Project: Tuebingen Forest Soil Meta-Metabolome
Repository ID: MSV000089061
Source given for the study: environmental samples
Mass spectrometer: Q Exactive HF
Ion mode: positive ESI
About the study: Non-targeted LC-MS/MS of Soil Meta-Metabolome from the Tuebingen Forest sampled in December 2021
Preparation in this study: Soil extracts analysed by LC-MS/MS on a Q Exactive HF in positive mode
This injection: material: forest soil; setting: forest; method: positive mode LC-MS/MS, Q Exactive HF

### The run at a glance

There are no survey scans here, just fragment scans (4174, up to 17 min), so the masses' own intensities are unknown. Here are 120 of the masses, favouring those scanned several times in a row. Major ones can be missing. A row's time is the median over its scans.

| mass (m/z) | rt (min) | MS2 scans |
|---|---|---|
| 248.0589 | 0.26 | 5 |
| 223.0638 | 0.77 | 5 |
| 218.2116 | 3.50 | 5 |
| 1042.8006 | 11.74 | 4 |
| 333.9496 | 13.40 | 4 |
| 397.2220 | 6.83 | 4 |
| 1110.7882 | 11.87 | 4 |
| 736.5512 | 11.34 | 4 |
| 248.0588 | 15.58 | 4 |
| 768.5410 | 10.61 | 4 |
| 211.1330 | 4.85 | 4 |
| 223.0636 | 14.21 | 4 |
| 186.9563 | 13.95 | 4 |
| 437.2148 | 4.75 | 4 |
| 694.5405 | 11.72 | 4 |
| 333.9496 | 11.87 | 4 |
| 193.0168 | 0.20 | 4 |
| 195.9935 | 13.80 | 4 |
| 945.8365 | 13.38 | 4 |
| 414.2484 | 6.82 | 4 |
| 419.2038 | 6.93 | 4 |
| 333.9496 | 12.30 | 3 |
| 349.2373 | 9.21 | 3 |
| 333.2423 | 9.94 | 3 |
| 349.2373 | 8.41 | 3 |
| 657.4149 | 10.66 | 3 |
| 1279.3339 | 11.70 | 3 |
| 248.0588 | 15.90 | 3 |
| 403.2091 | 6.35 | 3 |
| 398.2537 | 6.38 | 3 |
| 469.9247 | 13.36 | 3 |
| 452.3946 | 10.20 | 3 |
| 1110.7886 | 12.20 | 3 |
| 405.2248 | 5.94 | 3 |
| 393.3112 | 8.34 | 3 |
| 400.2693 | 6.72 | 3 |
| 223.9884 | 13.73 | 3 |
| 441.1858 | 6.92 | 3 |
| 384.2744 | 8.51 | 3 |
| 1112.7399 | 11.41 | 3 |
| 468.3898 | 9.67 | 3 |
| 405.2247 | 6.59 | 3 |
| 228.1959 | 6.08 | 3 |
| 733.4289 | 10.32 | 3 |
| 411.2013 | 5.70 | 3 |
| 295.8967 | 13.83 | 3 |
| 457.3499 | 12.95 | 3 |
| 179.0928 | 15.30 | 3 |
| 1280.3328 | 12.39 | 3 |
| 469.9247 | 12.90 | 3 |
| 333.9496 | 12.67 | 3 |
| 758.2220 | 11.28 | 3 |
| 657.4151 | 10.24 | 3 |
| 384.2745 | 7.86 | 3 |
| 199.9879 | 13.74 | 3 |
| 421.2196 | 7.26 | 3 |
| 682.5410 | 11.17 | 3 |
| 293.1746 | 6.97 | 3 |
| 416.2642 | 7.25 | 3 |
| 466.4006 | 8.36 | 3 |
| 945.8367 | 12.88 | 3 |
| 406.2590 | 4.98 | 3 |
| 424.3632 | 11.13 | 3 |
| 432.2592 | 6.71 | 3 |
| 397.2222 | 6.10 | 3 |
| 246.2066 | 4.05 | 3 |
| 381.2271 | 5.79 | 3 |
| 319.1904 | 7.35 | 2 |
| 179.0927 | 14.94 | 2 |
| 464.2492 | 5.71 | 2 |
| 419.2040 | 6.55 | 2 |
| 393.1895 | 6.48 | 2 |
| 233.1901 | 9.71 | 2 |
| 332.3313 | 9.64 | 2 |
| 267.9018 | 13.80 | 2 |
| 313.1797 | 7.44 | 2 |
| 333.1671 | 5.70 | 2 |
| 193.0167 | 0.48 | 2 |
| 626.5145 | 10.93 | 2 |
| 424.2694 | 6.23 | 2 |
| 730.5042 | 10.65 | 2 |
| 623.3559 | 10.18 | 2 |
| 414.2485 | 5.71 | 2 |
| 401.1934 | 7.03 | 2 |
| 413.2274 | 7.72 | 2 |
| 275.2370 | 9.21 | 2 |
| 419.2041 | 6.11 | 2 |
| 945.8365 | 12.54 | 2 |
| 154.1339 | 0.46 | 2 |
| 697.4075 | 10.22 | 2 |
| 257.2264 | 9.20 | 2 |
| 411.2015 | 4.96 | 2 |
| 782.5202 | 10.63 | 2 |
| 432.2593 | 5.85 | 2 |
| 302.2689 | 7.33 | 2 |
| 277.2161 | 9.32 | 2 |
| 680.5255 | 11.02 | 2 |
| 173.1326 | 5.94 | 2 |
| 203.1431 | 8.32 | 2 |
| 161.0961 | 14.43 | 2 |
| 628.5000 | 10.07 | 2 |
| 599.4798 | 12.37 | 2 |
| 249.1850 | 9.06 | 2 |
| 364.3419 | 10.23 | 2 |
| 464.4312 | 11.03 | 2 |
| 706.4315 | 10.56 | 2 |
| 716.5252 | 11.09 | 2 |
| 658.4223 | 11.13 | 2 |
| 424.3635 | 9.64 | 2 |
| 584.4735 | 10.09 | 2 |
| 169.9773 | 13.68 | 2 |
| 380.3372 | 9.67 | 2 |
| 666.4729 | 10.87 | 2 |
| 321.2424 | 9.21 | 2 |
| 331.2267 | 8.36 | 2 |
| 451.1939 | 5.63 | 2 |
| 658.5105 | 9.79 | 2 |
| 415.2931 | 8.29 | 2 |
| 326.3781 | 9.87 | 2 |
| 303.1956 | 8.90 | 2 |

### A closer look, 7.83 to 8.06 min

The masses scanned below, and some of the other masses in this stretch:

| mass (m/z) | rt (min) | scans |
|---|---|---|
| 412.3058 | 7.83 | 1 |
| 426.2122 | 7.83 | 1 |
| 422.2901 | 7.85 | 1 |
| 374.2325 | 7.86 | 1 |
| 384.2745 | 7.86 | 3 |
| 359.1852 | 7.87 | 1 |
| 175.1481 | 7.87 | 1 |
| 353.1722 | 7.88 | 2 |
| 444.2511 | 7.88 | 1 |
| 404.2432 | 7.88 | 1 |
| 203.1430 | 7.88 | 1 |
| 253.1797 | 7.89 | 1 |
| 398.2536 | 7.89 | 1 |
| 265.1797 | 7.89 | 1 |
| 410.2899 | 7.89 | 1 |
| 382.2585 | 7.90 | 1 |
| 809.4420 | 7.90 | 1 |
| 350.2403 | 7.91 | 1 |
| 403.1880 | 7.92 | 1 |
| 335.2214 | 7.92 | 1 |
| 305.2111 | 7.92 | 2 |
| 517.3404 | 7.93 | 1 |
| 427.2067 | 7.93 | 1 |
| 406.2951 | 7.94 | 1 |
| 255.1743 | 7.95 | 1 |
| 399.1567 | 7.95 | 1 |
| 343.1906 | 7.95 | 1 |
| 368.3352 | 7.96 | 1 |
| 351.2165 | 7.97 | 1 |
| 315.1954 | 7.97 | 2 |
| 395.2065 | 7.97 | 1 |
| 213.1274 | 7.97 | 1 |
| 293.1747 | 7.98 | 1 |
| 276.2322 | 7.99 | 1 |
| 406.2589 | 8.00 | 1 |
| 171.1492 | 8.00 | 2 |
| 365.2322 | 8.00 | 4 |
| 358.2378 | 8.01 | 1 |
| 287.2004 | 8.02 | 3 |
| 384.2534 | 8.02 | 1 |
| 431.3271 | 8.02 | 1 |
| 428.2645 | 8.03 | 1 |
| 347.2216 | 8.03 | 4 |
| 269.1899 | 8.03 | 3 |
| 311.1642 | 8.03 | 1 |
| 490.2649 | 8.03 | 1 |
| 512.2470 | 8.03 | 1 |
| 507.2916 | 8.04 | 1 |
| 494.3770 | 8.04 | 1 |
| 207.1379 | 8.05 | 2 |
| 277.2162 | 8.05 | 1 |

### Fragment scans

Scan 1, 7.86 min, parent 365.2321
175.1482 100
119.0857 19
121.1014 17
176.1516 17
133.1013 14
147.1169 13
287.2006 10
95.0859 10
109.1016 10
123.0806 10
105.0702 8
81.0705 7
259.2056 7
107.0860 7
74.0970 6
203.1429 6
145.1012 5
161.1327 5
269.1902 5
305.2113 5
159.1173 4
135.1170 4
C21H33O5+; most likely C21H32O5 as [M+H]+. No structure assigned. (p = 0.94)

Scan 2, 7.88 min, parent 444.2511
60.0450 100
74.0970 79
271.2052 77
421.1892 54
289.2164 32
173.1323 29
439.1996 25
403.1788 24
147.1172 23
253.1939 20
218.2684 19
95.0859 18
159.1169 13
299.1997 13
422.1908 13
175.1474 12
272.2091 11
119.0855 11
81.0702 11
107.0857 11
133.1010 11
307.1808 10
Small ions: 159.1169 C12H15+, 147.1172 C11H15+, 119.0855 C9H11+, 95.0859 C7H11+, 74.0970 C4H12N+.

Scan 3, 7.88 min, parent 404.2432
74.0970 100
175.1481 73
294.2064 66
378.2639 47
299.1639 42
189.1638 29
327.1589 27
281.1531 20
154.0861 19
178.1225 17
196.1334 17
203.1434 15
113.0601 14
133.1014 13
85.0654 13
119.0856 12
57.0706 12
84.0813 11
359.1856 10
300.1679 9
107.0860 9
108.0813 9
Fragments: 299.1639 C19H23O3+, 294.2064 C17H28NO3+, 175.1481 C13H19+, 74.0970 C4H12N+. Ion formula probably C23H34NO5+. (p = 0.84)

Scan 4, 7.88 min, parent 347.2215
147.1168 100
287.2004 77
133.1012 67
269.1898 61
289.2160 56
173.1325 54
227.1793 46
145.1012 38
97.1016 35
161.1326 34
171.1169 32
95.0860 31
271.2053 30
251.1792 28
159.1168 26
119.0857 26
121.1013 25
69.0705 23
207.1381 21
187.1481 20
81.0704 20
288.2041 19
Peaks explained: 287.2004 C19H27O2+, 269.1898 C19H25O+, 147.1168 C11H15+. Composition C21H31O4+; not identified further. (p = 1.00)

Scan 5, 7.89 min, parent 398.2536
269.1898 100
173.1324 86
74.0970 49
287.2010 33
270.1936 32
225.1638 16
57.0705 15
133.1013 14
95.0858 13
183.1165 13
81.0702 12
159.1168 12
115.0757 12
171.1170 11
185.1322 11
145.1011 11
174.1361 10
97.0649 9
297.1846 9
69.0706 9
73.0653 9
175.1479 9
Peaks explained: 287.2010 C19H27O2+, 269.1898 C19H25O+, 183.1165 C14H15+, 173.1324 C13H17+, 95.0858 C7H11+, 57.0705 C4H9+. Ion formula probably C21H36NO6+. (p = 0.82)

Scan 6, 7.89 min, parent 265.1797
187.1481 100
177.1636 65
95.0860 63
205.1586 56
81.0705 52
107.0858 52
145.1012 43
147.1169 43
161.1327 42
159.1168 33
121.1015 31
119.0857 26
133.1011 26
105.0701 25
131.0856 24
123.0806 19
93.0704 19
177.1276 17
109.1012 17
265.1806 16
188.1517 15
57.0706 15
Assigned product ions: 187.1481 C14H19+, 177.1636 C13H21+, 95.0860 C7H11+. C16H25O3+; most likely C16H24O3 as [M+H]+. No structure assigned. (p = 0.85)

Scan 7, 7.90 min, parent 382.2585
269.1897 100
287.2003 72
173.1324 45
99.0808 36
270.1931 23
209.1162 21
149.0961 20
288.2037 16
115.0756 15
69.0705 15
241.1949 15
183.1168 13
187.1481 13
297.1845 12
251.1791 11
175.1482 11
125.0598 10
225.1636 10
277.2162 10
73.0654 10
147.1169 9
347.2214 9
Fragments: 287.2003 C19H27O2+, 269.1897 C19H25O+, 173.1324 C13H17+, 149.0961 C10H13O+, 115.0756 C6H11O2+, 99.0808 C6H11O+. C21H36NO5+; most likely C21H32O5 as [M+NH4]+. No structure assigned. (p = 0.97)

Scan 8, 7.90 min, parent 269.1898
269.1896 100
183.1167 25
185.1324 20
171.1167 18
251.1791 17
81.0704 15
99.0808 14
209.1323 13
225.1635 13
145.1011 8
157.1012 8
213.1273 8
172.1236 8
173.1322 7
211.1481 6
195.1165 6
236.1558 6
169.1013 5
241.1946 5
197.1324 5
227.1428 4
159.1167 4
Fragments: 251.1791 C19H23+, 185.1324 C14H17+, 183.1167 C14H15+, 171.1167 C13H15+, 99.0808 C6H11O+, 81.0704 C6H9+. Composition C19H25O+; not identified further. (p = 1.00)

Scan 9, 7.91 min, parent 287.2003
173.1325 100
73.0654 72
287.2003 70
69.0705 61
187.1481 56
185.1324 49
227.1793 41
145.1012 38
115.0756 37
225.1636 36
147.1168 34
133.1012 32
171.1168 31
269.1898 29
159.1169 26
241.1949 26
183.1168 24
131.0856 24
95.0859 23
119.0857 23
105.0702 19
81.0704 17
Composition C19H27O2+; not identified further. (p = 1.00)

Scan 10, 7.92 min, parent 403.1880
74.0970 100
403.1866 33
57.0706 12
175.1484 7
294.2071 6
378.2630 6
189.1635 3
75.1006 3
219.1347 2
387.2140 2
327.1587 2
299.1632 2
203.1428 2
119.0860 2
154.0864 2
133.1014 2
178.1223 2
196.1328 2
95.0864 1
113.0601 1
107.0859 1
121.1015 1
Composition C21H32KO5+; not identified further. Another ion of the same compound would help confirm this. Some main peaks are unassigned, so the spectrum may be mixed.

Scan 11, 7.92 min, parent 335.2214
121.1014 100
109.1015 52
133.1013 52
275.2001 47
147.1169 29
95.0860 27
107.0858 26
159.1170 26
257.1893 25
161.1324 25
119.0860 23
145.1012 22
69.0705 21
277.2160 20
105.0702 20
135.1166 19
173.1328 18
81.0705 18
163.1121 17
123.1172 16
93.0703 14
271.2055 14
Assigned ions: 147.1169 C11H15+, 109.1015 C8H13+, 107.0858 C8H11+, 95.0860 C7H11+. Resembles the [M+H-2H2O]+ spectrum of FA 18:2;O3 (m/z 293.2111); the precursor differs by +C2H2O. Ion formula C20H31O4+. The scaffold is a hypothesis.

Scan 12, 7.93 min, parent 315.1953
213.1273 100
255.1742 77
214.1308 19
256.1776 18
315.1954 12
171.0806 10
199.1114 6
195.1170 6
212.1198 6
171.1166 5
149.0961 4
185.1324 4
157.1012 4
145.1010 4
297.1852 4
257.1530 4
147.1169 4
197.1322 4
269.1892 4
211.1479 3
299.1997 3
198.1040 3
Fragments: 255.1742 C18H23O+, 213.1273 C15H17O+, 199.1114 C14H15O+, 171.0806 C12H11O+. Composition C20H27O3+; not identified further. (p = 0.99)

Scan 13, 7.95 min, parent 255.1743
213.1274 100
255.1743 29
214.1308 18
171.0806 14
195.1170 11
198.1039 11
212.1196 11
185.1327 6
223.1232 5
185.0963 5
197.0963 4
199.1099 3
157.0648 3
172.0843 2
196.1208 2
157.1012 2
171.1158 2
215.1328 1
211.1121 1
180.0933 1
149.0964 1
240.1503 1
Composition C18H23O+; not identified further. (p = 1.00)

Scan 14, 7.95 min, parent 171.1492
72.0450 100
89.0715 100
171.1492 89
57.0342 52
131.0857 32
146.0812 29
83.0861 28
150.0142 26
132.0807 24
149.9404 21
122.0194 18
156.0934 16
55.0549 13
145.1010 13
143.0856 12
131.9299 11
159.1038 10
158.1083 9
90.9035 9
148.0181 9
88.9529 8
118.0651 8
Fragment formulas: 89.0715 C3H9N2O+, 83.0861 C6H11+, 72.0450 C3H6NO+, 57.0342 C3H5O+. C9H19N2O+; most likely C9H18N2O as [M+H]+. No structure assigned. (p = 0.93)

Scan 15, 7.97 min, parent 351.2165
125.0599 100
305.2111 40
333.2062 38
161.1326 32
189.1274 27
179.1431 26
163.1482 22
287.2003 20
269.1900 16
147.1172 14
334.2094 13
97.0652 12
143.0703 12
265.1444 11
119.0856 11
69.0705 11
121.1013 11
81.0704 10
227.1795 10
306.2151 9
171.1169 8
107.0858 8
Peaks explained: 333.2062 C20H29O4+, 305.2111 C19H29O3+, 161.1326 C12H17+, 125.0599 C7H9O2+. Composition C20H31O5+; not identified further. (p = 1.00)

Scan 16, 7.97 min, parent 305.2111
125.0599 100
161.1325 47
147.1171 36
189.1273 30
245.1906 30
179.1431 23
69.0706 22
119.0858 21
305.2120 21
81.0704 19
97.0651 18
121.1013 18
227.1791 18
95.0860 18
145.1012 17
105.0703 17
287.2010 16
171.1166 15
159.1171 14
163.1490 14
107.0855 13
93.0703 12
Fragments: 189.1273 C13H17O+, 161.1325 C12H17+, 147.1171 C11H15+, 125.0599 C7H9O2+. Composition C19H29O3+; not identified further. (p = 1.00)

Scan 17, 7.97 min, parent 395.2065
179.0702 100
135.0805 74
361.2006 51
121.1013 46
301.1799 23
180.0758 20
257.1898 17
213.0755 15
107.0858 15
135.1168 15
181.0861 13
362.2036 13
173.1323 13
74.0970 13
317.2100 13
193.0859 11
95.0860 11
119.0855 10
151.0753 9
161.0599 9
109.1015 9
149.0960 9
Assigned product ions: 179.0702 C10H11O3+, 135.0805 C9H11O+. C21H31O7+; most likely C21H30O7 as [M+H]+. No structure assigned. (p = 0.96)

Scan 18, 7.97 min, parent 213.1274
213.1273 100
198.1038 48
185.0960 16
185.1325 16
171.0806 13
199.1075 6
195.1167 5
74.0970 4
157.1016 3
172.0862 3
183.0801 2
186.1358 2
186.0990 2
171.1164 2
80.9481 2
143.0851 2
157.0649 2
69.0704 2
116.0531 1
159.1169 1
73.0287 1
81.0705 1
Fragments: 195.1167 C15H15+, 185.1325 C14H17+, 185.0960 C13H13O+, 171.0806 C12H11O+. Composition C15H17O+; not identified further. (p = 1.00)

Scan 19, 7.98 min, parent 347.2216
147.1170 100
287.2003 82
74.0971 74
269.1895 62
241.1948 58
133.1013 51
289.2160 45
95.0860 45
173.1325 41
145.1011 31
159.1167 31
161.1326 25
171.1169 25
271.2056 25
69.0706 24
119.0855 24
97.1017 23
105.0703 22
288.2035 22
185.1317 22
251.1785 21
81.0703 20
Assigned ions: 289.2160 C19H29O2+, 287.2003 C19H27O2+, 241.1948 C18H25+, 173.1325 C13H17+, 147.1170 C11H15+, 95.0860 C7H11+. Composition C21H31O4+; not identified further. (p = 1.00)

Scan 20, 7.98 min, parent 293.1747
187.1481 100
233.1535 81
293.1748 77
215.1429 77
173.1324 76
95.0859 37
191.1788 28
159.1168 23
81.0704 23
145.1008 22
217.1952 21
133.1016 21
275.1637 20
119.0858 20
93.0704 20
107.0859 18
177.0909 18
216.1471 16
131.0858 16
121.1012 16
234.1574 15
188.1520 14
Fragments: 233.1535 C15H21O2+, 215.1429 C15H19O+, 187.1481 C14H19+, 173.1324 C13H17+. C17H25O4+; most likely C17H24O4 as [M+H]+. No structure assigned. (p = 0.97).
Candidates for C17H24O4 [M+H]+, with the chance of each:
  COC(=O)C1(C)CCCC2(C)C3=C(CCC12)COC(=O)C3: 21%
  CC1CC2OC(=O)C3(C)CCCC(C)(C23)C12CCC(=O)O2: 3%
  none of these: 76%

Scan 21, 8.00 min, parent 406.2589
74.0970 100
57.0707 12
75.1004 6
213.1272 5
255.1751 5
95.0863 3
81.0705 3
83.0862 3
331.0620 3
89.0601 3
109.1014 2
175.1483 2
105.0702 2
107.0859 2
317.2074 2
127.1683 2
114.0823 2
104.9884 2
Composition C23H36NO5+; not identified further. Another ion of the same compound would help confirm this. (p = 0.96)

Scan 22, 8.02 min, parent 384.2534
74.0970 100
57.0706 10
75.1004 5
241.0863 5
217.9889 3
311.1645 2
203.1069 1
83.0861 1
Ion formula probably C24H34NO3+. Another ion of the same compound would help confirm this. (p = 0.61)

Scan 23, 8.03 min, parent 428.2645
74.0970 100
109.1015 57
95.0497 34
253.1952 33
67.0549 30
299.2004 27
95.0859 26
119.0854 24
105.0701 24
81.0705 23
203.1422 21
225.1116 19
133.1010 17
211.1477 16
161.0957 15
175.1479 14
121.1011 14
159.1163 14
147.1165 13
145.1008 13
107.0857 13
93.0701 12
Assigned product ions: 299.2004 C20H27O2+, 253.1952 C19H25+, 109.1015 C8H13+, 95.0859 C7H11+, 95.0497 C6H7O+, 67.0549 C5H7+. Composition C22H38NO7+; not identified further. (p = 1.00)

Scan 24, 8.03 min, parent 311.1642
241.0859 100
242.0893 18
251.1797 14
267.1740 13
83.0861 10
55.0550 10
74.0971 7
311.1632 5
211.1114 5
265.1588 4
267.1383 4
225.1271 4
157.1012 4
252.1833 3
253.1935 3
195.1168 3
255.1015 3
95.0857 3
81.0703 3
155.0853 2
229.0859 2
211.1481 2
Fragments: 267.1740 C19H23O+, 241.0859 C15H13O3+, 83.0861 C6H11+. Composition C20H23O3+; not identified further. (p = 0.97)

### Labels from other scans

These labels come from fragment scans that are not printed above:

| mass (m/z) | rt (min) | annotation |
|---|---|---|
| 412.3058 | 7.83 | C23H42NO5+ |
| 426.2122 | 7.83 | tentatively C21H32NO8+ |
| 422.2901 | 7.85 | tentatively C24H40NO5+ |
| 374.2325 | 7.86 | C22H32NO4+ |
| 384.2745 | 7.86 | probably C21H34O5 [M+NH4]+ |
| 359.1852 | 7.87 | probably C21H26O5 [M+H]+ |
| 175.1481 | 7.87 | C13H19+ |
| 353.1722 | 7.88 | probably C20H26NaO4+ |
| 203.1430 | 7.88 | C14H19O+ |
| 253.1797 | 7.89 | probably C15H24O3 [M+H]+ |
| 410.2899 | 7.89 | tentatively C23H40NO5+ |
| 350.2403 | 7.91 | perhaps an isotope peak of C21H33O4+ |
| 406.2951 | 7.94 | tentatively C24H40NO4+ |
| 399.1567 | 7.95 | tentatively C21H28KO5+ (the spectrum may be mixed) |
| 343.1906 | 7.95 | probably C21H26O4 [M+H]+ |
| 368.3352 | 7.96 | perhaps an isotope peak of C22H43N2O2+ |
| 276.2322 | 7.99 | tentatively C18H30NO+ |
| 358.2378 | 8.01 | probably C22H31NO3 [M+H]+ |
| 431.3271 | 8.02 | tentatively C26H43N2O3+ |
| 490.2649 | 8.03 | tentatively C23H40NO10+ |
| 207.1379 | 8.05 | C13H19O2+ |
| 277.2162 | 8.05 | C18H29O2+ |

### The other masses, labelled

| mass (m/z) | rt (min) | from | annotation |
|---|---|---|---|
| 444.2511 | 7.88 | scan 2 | unknown |
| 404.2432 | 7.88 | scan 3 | tentatively C23H34NO5+ |
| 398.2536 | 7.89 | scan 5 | tentatively C21H36NO6+ |
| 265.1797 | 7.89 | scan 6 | probably C16H24O3 [M+H]+ |
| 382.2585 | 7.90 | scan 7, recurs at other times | probably C21H32O5 [M+NH4]+ (perhaps background, or a peak's tail) |
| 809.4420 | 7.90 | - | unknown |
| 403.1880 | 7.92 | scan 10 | probably C21H32KO5+ (the spectrum may be mixed) |
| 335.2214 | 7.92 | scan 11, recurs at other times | C20H31O4+ (perhaps background, or a peak's tail) |
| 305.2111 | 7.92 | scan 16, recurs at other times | C19H29O3+ (perhaps background, or a peak's tail) |
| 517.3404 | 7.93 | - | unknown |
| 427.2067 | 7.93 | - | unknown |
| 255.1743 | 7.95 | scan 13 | C18H23O+ |
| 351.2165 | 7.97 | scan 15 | C20H31O5+ |
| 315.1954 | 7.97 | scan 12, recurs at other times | C20H27O3+ (perhaps background, or a peak's tail) |
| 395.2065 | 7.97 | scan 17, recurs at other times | probably C21H30O7 [M+H]+ (perhaps background, or a peak's tail) |
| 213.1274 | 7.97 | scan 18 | C15H17O+ |
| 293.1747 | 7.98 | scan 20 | probably C17H24O4 [M+H]+ |
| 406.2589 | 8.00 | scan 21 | probably C23H36NO5+ |
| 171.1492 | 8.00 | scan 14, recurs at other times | probably C9H18N2O [M+H]+ (perhaps background, or a peak's tail) |
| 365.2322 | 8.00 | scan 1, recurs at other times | probably C21H32O5 [M+H]+ (perhaps background, or a peak's tail) |
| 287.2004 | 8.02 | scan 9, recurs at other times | C19H27O2+ (perhaps background, or a peak's tail) |
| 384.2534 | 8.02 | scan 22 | tentatively C24H34NO3+ |
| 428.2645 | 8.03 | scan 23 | C22H38NO7+ |
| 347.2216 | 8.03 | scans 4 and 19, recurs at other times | C21H31O4+ (perhaps background, or a peak's tail) |
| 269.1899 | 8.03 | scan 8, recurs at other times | C19H25O+ (perhaps background, or a peak's tail) |
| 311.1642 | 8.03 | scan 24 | C20H23O3+ |
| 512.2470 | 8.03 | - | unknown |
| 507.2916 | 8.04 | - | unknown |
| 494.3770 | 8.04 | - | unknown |